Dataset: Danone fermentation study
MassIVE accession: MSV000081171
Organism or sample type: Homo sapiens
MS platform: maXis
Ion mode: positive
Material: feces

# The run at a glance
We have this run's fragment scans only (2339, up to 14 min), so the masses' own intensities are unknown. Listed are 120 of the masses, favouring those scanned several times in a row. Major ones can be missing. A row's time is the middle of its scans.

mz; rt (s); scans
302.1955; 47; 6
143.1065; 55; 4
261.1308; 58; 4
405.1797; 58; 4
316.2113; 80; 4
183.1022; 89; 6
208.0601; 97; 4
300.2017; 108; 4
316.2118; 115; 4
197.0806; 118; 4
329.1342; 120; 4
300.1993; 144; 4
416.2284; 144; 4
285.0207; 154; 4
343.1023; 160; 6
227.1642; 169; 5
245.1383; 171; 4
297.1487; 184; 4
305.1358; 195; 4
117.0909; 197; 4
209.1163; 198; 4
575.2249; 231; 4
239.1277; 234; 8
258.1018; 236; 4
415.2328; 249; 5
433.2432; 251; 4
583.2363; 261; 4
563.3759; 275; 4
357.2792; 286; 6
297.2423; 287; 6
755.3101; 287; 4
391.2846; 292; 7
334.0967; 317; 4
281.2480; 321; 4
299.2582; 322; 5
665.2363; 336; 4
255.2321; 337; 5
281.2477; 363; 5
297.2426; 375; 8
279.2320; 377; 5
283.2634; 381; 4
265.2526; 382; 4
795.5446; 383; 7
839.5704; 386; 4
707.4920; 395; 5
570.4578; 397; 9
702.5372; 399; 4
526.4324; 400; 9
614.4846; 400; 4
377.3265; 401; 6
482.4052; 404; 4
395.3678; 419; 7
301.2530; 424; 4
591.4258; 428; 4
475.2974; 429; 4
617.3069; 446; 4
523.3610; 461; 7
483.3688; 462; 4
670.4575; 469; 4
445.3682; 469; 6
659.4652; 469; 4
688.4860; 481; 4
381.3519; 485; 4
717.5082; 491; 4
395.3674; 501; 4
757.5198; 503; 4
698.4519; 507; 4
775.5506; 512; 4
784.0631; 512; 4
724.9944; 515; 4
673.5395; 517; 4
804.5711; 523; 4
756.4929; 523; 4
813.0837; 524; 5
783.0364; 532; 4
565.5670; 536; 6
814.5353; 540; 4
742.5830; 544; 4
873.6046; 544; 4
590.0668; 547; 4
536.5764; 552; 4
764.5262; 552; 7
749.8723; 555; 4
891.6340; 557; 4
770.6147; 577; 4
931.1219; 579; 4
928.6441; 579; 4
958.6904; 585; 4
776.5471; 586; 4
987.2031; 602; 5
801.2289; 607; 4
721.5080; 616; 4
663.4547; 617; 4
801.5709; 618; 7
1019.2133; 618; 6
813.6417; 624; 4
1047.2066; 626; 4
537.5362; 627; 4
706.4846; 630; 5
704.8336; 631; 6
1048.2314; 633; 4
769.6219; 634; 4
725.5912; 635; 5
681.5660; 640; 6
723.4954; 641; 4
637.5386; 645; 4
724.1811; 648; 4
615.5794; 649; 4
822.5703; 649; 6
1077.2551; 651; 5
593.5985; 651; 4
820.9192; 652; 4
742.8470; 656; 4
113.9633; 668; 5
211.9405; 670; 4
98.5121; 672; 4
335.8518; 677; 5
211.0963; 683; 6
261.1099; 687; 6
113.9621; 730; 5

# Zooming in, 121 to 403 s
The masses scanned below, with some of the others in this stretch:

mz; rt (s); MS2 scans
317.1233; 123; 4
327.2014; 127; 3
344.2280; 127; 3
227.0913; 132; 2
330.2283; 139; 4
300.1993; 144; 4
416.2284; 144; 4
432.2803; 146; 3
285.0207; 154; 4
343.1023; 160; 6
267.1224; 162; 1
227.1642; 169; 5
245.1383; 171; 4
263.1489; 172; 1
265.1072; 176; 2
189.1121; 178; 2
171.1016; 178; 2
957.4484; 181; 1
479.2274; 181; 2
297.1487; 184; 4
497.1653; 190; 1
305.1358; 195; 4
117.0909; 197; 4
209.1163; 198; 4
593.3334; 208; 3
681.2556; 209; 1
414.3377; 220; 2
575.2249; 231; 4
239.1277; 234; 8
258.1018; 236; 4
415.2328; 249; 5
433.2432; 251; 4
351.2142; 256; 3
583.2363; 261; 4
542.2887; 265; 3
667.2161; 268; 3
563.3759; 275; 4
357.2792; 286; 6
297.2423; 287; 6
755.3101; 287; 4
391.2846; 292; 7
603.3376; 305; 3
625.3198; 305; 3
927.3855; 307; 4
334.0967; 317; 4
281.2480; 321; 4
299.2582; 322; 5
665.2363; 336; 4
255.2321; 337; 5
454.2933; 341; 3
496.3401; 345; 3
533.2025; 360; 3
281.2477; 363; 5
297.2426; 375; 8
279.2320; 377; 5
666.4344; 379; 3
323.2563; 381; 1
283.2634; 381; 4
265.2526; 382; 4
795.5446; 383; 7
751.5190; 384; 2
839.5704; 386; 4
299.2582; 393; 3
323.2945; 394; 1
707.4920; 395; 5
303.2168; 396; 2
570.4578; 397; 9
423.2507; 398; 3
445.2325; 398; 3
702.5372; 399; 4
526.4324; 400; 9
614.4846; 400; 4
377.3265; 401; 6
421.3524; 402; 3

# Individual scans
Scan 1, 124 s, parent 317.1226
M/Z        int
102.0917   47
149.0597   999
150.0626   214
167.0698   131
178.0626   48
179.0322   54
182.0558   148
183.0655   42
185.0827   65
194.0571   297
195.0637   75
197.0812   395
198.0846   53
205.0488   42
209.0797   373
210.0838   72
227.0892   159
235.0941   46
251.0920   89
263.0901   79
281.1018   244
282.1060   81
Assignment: The ion is C14H21O8+. Possibly formed in the source. Confidence 0.98.
Peaks:
149.0597 = C9H9O2+
167.0698 = C9H11O3+
183.0655 = C9H11O4+
194.0571 = C10H10O4+•
197.0812 = C10H13O4+
205.0488 = C11H9O4+
209.0797 = C11H13O4+
251.0920 = C13H15O5+
263.0901 = C14H15O5+ (3 H2O lost)
281.1018 = C14H17O6+ (2 H2O lost)

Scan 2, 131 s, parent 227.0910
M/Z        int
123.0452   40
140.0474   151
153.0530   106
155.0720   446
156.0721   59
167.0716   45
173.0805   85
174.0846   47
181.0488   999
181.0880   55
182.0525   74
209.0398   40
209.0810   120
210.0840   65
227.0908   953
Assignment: Ion C11H15O5+, likely [M+H]+ of C11H14O5; structure open. Confidence 0.95. Class: Organooxygen compounds.
Chance of each structure for C11H14O5 [M+H]+:
COc1cc(C(=O)CCO)cc(OC)c1O 33%
3-hydroxy-1-(2-hydroxy-4,5-dimethoxyphenyl)propan-1-one, COc1cc(O)c(C(=O)CCO)cc1OC 15%
3-hydroxy-1-(3-hydroxy-4,5-dimethoxyphenyl)propan-1-one, COc1cc(C(=O)CCO)cc(O)c1OC 6%
3-hydroxy-1-(2-hydroxy-4,6-dimethoxyphenyl)propan-1-one, COc1cc(O)c(C(=O)CCO)c(OC)c1 3%
something else 43%
Peaks:
140.0474 = C7H8O3+•
173.0805 = C8H13O4+ (C3H2O lost)
181.0488 = C9H9O4+ (C2H6O lost)
209.0810 = C11H13O4+ (H2O lost)
227.0908 = C11H15O5+ (precursor)

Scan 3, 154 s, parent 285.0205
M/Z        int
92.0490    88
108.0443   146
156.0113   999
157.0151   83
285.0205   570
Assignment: Level 2: Sulfachloropyridazine | C10H9ClN4O2S | [M+H]+ | Nc1ccc(S(=O)(=O)Nc2ccc(Cl)nn2)cc1 Ambiguous: Sulfaclozine (Nc1ccc(S(=O)(=O)Nc2cncc(Cl)n2)cc1) fits too. Belongs to Benzenoids / Benzene and substituted derivatives.
Peaks:
92.0490 = C6H6N+
108.0443 = C6H6NO+
156.0113 = C6H6NO2S+
285.0205 = C10H10ClN4O2S+ (precursor)

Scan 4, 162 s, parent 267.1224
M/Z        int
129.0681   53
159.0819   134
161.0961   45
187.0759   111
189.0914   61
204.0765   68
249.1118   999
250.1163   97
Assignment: Ion C14H19O5+, likely [M+H]+ of C14H18O5; structure open. Confidence 0.93.
Peaks:
161.0961 = C11H13O+
187.0759 = C12H11O2+
189.0914 = C12H13O2+ (C2H6O3 lost)
249.1118 = C14H17O4+ (H2O lost)

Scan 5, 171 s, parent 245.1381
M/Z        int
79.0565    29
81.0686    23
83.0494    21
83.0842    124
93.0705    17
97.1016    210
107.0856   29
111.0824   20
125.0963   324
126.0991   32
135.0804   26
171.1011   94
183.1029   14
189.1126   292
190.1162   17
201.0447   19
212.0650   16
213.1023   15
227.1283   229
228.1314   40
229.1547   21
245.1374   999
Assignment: The ion is C12H21O5+. Confidence 0.99.
Peaks:
83.0494 = C5H7O+
93.0705 = C7H9+
97.1016 = C7H13+
107.0856 = C8H11+
125.0963 = C8H13O+
135.0804 = C9H11O+
171.1011 = C9H15O3+ (C3H6O2 lost)
189.1126 = C9H17O4+ (C3H4O lost)
227.1283 = C12H19O4+ (H2O lost)
245.1374 = C12H21O5+ (precursor)

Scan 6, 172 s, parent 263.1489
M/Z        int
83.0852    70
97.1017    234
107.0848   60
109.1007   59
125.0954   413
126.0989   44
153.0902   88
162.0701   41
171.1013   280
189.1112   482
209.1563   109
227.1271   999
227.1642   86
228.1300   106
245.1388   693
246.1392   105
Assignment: Probably MG 9:1;O2, C12H22O6, as [M+H]+. Confidence 0.75.
Peaks:
83.0852 = C6H11+
97.1017 = C7H13+
107.0848 = C8H11+
109.1007 = C8H13+
125.0954 = C8H13O+
153.0902 = C9H13O2+
171.1013 = C9H15O3+ (C3H8O3 lost)
189.1112 = C9H17O4+ (C3H6O2 lost)
227.1271 = C12H19O4+ (2 H2O lost)
245.1388 = C12H21O5+ (H2O lost)

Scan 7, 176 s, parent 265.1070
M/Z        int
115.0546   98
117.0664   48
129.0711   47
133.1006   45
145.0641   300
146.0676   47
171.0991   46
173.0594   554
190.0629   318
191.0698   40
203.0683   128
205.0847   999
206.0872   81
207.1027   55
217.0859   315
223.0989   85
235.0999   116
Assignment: The ion is C14H17O5+. Confidence 1.00.
Chance of each structure for C14H16O5 [M+H]+:
COC(=O)C=CC=Cc1cc(OC)c(O)c(OC)c1 13%
something else 87%
Peaks:
115.0546 = C9H7+
133.1006 = C10H13+
145.0641 = C10H9O+
173.0594 = C11H9O2+ (C3H8O3 lost)
190.0629 = C11H10O3+•
191.0698 = C11H11O3+ (C3H6O2 lost)
205.0847 = C12H13O3+ (C2H4O2 lost)
217.0859 = C13H13O3+ (CH4O2 lost)

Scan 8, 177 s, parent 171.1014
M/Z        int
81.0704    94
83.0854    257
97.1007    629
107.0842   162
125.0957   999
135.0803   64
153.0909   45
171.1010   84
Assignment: The ion is C9H15O3+. Confidence 1.00.
Peaks:
81.0704 = C6H9+ (C3H6O3 lost)
83.0854 = C6H11+ (C3H4O3 lost)
97.1007 = C7H13+ (C2H2O3 lost)
125.0957 = C8H13O+ (CH2O2 lost)
135.0803 = C9H11O+ (2 H2O lost)
153.0909 = C9H13O2+ (H2O lost)
171.1010 = C9H15O3+ (precursor)

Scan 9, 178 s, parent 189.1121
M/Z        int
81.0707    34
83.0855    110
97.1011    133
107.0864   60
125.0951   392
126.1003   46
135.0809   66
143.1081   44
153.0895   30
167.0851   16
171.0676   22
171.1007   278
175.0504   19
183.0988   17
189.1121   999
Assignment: Putatively Azelaic acid (C9H16O4, [M+H]+): O=C(O)CCCCCCCC(=O)O Lipid shorthand: FA 9:1;O2. Class: Lipids and lipid-like molecules > Fatty Acyls.
Peaks:
83.0855 = C6H11+
97.1011 = C7H13+ (C2H4O4 lost)
125.0951 = C8H13O+ (CH2O2 + H2O lost)
135.0809 = C9H11O+ (3 H2O lost)
171.1007 = C9H15O3+ (H2O lost)
189.1121 = C9H17O4+ (precursor)

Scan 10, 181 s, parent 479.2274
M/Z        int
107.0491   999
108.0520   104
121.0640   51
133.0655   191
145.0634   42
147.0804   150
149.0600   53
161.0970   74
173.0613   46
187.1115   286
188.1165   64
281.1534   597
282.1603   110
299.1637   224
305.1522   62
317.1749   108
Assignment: [M+H]+ of C25H34O9; a weak lead is OCC1OC(OC(CCc2ccc(O)cc2)CC(O)CCc2ccc(O)cc2)C(O)C(O)C1O or something close to it. Confidence 0.52. Class: Diarylheptanoids.
Chance of each structure for C25H34O9 [M+H]+:
OCC1OC(OC(CCc2ccc(O)cc2)CC(O)CCc2ccc(O)cc2)C(O)C(O)C1O 32%
OCC1OC(OC(CCc2ccc(O)cc2)C(O)CCCc2ccc(O)cc2)C(O)C(O)C1O 4%
something else 64%
Peaks:
107.0491 = C7H7O+
121.0640 = C8H9O+
147.0804 = C10H11O+
149.0600 = C9H9O2+
187.1115 = C13H15O+
281.1534 = C19H21O2+
282.1603 = C19H22O2+•
299.1637 = C19H23O3+
317.1749 = C19H25O4+

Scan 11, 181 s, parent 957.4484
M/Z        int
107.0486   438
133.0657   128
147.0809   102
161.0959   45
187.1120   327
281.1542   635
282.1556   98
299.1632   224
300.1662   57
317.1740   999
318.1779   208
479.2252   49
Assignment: Appears at about the same time as scan 10, and together they fit one molecule, C25H34O9, as [M+H]+ there and [2M+H]+ here. That would make the ion C50H69O18+.
Peaks:
107.0486 = C7H7O+
147.0809 = C10H11O+
161.0959 = C11H13O+
187.1120 = C13H15O+
281.1542 = C19H21O2+
299.1632 = C19H23O3+
317.1740 = C19H25O4+
479.2252 = C25H35O9+

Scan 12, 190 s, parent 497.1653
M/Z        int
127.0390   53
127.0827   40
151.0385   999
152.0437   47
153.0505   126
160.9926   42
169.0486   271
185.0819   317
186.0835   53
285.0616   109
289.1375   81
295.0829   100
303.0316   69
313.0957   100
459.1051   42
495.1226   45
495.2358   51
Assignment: Ion C23H29O12+, likely [M+H]+ of C23H28O12; structure open. Confidence 0.95.
Chance of each structure for C23H28O12 [M+H]+:
COc1cc(C(=O)OCC2OC(Oc3cc(OC)c(OC)c(OC)c3)C(O)C(O)C2O)ccc1O 45%
something else 55%
Peaks:
127.0390 = C6H7O3+
151.0385 = C8H7O3+
169.0486 = C8H9O4+

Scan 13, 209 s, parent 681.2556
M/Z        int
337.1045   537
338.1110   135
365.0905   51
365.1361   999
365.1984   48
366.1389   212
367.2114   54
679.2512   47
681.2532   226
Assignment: Best ion formula, uncertain: C34H42NaO13+. This ion alone may not settle the call. Confidence 0.61.
Peaks:
337.1045 = C18H18NaO5+
338.1110 = C18H19NaO5+•
367.2114 = C20H31O6+

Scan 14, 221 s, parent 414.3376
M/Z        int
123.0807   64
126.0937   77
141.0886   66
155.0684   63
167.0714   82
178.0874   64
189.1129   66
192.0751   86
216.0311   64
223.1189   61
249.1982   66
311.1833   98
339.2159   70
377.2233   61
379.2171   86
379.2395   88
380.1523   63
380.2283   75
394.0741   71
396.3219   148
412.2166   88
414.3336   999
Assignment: Best ion formula, uncertain: C27H44NO2+. A better scan would help confirm this.

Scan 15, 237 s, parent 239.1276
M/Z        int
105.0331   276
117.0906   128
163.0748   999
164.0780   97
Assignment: Ion C13H19O4+, likely [M+H]+ of C13H18O4; structure open. Confidence 1.00. Class: Benzene and substituted derivatives.
Peaks:
105.0331 = C7H5O+
117.0906 = C6H13O2+
163.0748 = C10H11O2+ (C3H8O2 lost)

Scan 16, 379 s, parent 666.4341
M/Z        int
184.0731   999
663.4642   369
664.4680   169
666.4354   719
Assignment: Probably PC 25:1;O2, C33H64NO10P, as [M+H]+. Confidence 0.81.
Peaks:
184.0731 = C5H15NO4P+
666.4354 = C33H65NO10P+ (precursor)

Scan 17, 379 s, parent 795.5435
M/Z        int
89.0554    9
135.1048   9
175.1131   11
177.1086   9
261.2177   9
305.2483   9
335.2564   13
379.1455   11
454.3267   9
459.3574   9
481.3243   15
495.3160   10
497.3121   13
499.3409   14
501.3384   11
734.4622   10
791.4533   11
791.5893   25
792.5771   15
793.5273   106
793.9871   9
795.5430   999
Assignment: Best ion formula, uncertain: C39H80NaO14+. This ion alone may not settle the call.

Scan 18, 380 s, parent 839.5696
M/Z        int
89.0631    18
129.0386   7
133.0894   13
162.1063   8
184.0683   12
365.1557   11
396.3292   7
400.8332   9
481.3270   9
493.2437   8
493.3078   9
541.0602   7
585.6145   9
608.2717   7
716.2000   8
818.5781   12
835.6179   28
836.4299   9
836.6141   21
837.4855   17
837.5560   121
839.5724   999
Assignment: Best ion formula, uncertain: C41H84NaO15+. This ion alone may not settle the call.

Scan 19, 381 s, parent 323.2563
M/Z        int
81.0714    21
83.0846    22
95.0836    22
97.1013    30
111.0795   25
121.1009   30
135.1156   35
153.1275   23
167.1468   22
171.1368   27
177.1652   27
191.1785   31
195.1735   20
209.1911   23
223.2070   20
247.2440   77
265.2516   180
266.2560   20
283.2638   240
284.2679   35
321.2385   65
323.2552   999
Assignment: Best ion formula, uncertain: C18H36NaO3+. Confidence 0.85.
Peaks:
83.0846 = C6H11+
97.1013 = C7H13+
111.0795 = C7H11O+
121.1009 = C9H13+
135.1156 = C10H15+
153.1275 = C10H17O+
171.1368 = C10H19O2+
195.1735 = C13H23O+
265.2516 = C18H33O+
283.2638 = C18H35O2+ (HNaO lost)
323.2552 = C18H36NaO3+ (precursor)

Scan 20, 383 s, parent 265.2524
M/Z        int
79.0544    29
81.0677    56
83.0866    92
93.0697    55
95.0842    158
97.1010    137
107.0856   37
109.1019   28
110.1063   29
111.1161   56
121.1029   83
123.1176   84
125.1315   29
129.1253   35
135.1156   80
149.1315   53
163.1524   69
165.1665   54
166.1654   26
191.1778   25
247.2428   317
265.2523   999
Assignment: The ion is C18H33O+. A better scan would help confirm this.

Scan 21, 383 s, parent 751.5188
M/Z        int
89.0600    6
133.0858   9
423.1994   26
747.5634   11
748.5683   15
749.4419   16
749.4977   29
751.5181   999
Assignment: Best ion formula, uncertain: C37H76NaO13+. This ion alone may not settle the call.

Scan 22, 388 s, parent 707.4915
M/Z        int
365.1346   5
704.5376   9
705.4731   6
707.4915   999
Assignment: Best ion formula, uncertain: C35H72NaO12+. This ion alone may not settle the call.

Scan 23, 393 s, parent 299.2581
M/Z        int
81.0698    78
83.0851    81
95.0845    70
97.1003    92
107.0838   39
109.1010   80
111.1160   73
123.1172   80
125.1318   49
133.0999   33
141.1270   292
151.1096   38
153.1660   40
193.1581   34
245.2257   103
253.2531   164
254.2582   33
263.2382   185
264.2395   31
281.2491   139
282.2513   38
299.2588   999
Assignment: Ion C18H35O3+, likely [M+H]+ of C18H34O3; structure open. Confidence 0.89. Class: Fatty Acyls.
Chance of each structure for C18H34O3 [M+H]+:
10-Oxooctadecanoic acid, CCCCCCCCC(=O)CCCCCCCCC(=O)O 26%
FA 18:1+1O, CCCCCCCCC1OC1CCCCCCCC(=O)O 5%
something else 69%
Peaks:
81.0698 = C6H9+
83.0851 = C6H11+
95.0845 = C7H11+
97.1003 = C7H13+
109.1010 = C8H13+
111.1160 = C8H15+
123.1172 = C9H15+
125.1318 = C9H17+
133.0999 = C10H13+
141.1270 = C9H17O+
245.2257 = C18H29+ (3 H2O lost)
253.2531 = C17H33O+ (CH2O2 lost)
299.2588 = C18H35O3+ (precursor)

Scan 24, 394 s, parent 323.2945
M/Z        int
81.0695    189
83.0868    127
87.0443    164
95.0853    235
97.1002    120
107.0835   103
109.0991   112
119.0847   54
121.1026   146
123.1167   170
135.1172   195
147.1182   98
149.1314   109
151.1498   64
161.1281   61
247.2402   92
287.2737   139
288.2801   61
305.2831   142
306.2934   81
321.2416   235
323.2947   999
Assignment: The ion is C21H39O2+. A better scan would help confirm this. Confidence 0.95.
Peaks:
81.0695 = C6H9+
87.0443 = C4H7O2+
95.0853 = C7H11+
97.1002 = C7H13+
119.0847 = C9H11+
123.1167 = C9H15+
135.1172 = C10H15+
149.1314 = C11H17+
287.2737 = C21H35+ (2 H2O lost)
288.2801 = C21H36+•
305.2831 = C21H37O+ (H2O lost)
323.2947 = C21H39O2+ (precursor)

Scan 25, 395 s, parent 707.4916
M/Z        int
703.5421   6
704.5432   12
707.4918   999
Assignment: The ion is C35H72NaO12+. This ion alone may not settle the call.

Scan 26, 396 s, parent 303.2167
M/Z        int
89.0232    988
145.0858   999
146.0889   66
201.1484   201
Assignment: Likely dibutyl 2-butoxybutanedioate, CCCCOC(=O)CC(OCCCC)C(=O)OCCCC (C16H30O5, [M+H]+). Confidence 0.72.
Chance of each structure for C16H30O5 [M+H]+:
dibutyl 2-butoxybutanedioate, CCCCOC(=O)CC(OCCCC)C(=O)OCCCC 72%
bis(2-methylpropyl) 2-(2-methylpropoxy)butanedioate, CC(C)COC(=O)CC(OCC(C)C)C(=O)OCC(C)C 3%
something else 25%
Peaks:
89.0232 = C3H5O3+
145.0858 = C7H13O3+
201.1484 = C11H21O3+

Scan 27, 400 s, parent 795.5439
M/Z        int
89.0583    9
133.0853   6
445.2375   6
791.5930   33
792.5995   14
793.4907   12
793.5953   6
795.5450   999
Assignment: Best ion formula, uncertain: C39H80NaO14+. This ion alone may not settle the call.

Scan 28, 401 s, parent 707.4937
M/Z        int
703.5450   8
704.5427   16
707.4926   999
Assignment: The ion is C35H72NaO12+. This ion alone may not settle the call.

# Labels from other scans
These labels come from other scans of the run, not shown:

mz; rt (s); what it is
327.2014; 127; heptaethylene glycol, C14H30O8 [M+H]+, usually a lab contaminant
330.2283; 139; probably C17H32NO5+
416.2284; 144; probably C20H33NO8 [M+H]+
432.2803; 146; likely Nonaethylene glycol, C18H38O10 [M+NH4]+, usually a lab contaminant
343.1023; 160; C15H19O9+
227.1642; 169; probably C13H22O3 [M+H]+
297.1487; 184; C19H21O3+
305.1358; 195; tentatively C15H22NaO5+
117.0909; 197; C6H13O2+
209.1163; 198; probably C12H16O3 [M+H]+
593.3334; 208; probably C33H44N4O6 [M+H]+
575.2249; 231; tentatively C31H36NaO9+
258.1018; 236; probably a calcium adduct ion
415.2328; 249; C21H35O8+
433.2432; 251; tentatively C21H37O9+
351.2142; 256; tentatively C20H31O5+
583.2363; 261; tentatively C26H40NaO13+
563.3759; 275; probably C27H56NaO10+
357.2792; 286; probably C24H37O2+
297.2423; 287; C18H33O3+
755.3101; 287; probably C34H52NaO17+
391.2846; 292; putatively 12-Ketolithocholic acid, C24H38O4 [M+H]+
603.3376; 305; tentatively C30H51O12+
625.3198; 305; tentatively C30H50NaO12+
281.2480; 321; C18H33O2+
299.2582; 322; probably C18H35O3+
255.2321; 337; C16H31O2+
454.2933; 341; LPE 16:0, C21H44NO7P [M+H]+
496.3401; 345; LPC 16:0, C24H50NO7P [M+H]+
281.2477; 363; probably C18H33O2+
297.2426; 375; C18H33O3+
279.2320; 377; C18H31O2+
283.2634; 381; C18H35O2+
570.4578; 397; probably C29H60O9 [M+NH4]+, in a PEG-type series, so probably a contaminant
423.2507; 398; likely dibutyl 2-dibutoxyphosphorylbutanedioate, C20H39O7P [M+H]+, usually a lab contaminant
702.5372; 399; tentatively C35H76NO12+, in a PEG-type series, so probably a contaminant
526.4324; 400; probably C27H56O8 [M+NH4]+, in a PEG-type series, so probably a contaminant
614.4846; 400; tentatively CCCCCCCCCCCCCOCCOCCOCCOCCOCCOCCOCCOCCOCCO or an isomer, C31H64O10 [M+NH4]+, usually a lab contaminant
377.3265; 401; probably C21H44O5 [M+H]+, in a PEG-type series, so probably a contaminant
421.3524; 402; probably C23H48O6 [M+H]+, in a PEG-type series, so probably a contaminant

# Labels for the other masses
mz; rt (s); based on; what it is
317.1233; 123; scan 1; C14H21O8+
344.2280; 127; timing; probably [M+NH4]+ of the molecule that gives 327.2014 (heptaethylene glycol), usually a lab contaminant
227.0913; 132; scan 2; probably C11H14O5 [M+H]+
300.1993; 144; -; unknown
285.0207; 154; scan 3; putatively Sulfachloropyridazine or an isomer, C10H9ClN4O2S [M+H]+, often an added standard
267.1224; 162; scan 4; probably C14H18O5 [M+H]+
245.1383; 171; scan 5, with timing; probably [M+H-H2O]+ of the molecule that gives 263.1489 (likely MG 9:1;O2)
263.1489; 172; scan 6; likely MG 9:1;O2, C12H22O6 [M+H]+
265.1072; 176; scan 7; C14H17O5+
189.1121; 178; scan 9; putatively Azelaic acid, C9H16O4 [M+H]+
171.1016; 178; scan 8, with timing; probably [M+H-H2O]+ of the molecule that gives 189.1121 (putatively Azelaic acid)
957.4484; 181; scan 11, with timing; probably [2M+H]+ of the molecule that gives 479.2274 (C25H34O9)
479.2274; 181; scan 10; tentatively OCC1OC(OC(CCc2ccc(O)cc2)CC(O)CCc2ccc(O)cc2)C(O)C(O)C1O or an isomer, C25H34O9 [M+H]+
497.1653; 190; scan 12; probably C23H28O12 [M+H]+
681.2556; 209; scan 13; tentatively C34H42NaO13+
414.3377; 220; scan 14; tentatively C27H44NO2+
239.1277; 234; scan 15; probably C13H18O4 [M+H]+
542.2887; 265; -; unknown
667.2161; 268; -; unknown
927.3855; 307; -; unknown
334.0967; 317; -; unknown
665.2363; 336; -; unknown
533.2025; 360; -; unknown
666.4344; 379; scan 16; likely PC 25:1;O2, C33H64NO10P [M+H]+
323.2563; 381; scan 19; tentatively C18H36NaO3+
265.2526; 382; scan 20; probably C18H33O+
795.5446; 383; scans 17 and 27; tentatively C39H80NaO14+
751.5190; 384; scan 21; tentatively C37H76NaO13+
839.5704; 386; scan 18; tentatively C41H84NaO15+
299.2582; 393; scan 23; probably C18H34O3 [M+H]+
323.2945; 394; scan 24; probably C21H39O2+
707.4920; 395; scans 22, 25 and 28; tentatively C35H72NaO12+
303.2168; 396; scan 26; likely dibutyl 2-butoxybutanedioate, C16H30O5 [M+H]+, usually a lab contaminant
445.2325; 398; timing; probably [M+Na]+ of the molecule that gives 423.2507 (likely dibutyl 2-dibutoxyphosphorylbutanedioate), usually a lab contaminant

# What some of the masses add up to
- At 127 s, 2 masses probably come from one molecule, heptaethylene glycol (C14H30O8), usually a lab contaminant: 327.2014 [M+H]+ and 344.2280 [M+NH4]+.
- At 172 s, 2 masses probably come from one molecule, likely MG 9:1;O2 (C12H22O6): 263.1489 [M+H]+ and 245.1383 [M+H-H2O]+.
- At 178 s, 2 masses probably come from one molecule, putatively Azelaic acid (C9H16O4): 189.1121 [M+H]+ and 171.1016 [M+H-H2O]+.
- At 181 s, 2 masses probably come from one molecule, tentatively OCC1OC(OC(CCc2ccc(O)cc2)CC(O)CCc2ccc(O)cc2)C(O)C(O)C1O or an isomer (C25H34O9): 479.2274 [M+H]+ and 957.4484 [2M+H]+.
- At 398 s, 2 masses probably come from one molecule, likely dibutyl 2-dibutoxyphosphorylbutanedioate (C20H39O7P), usually a lab contaminant: 423.2507 [M+H]+ and 445.2325 [M+Na]+.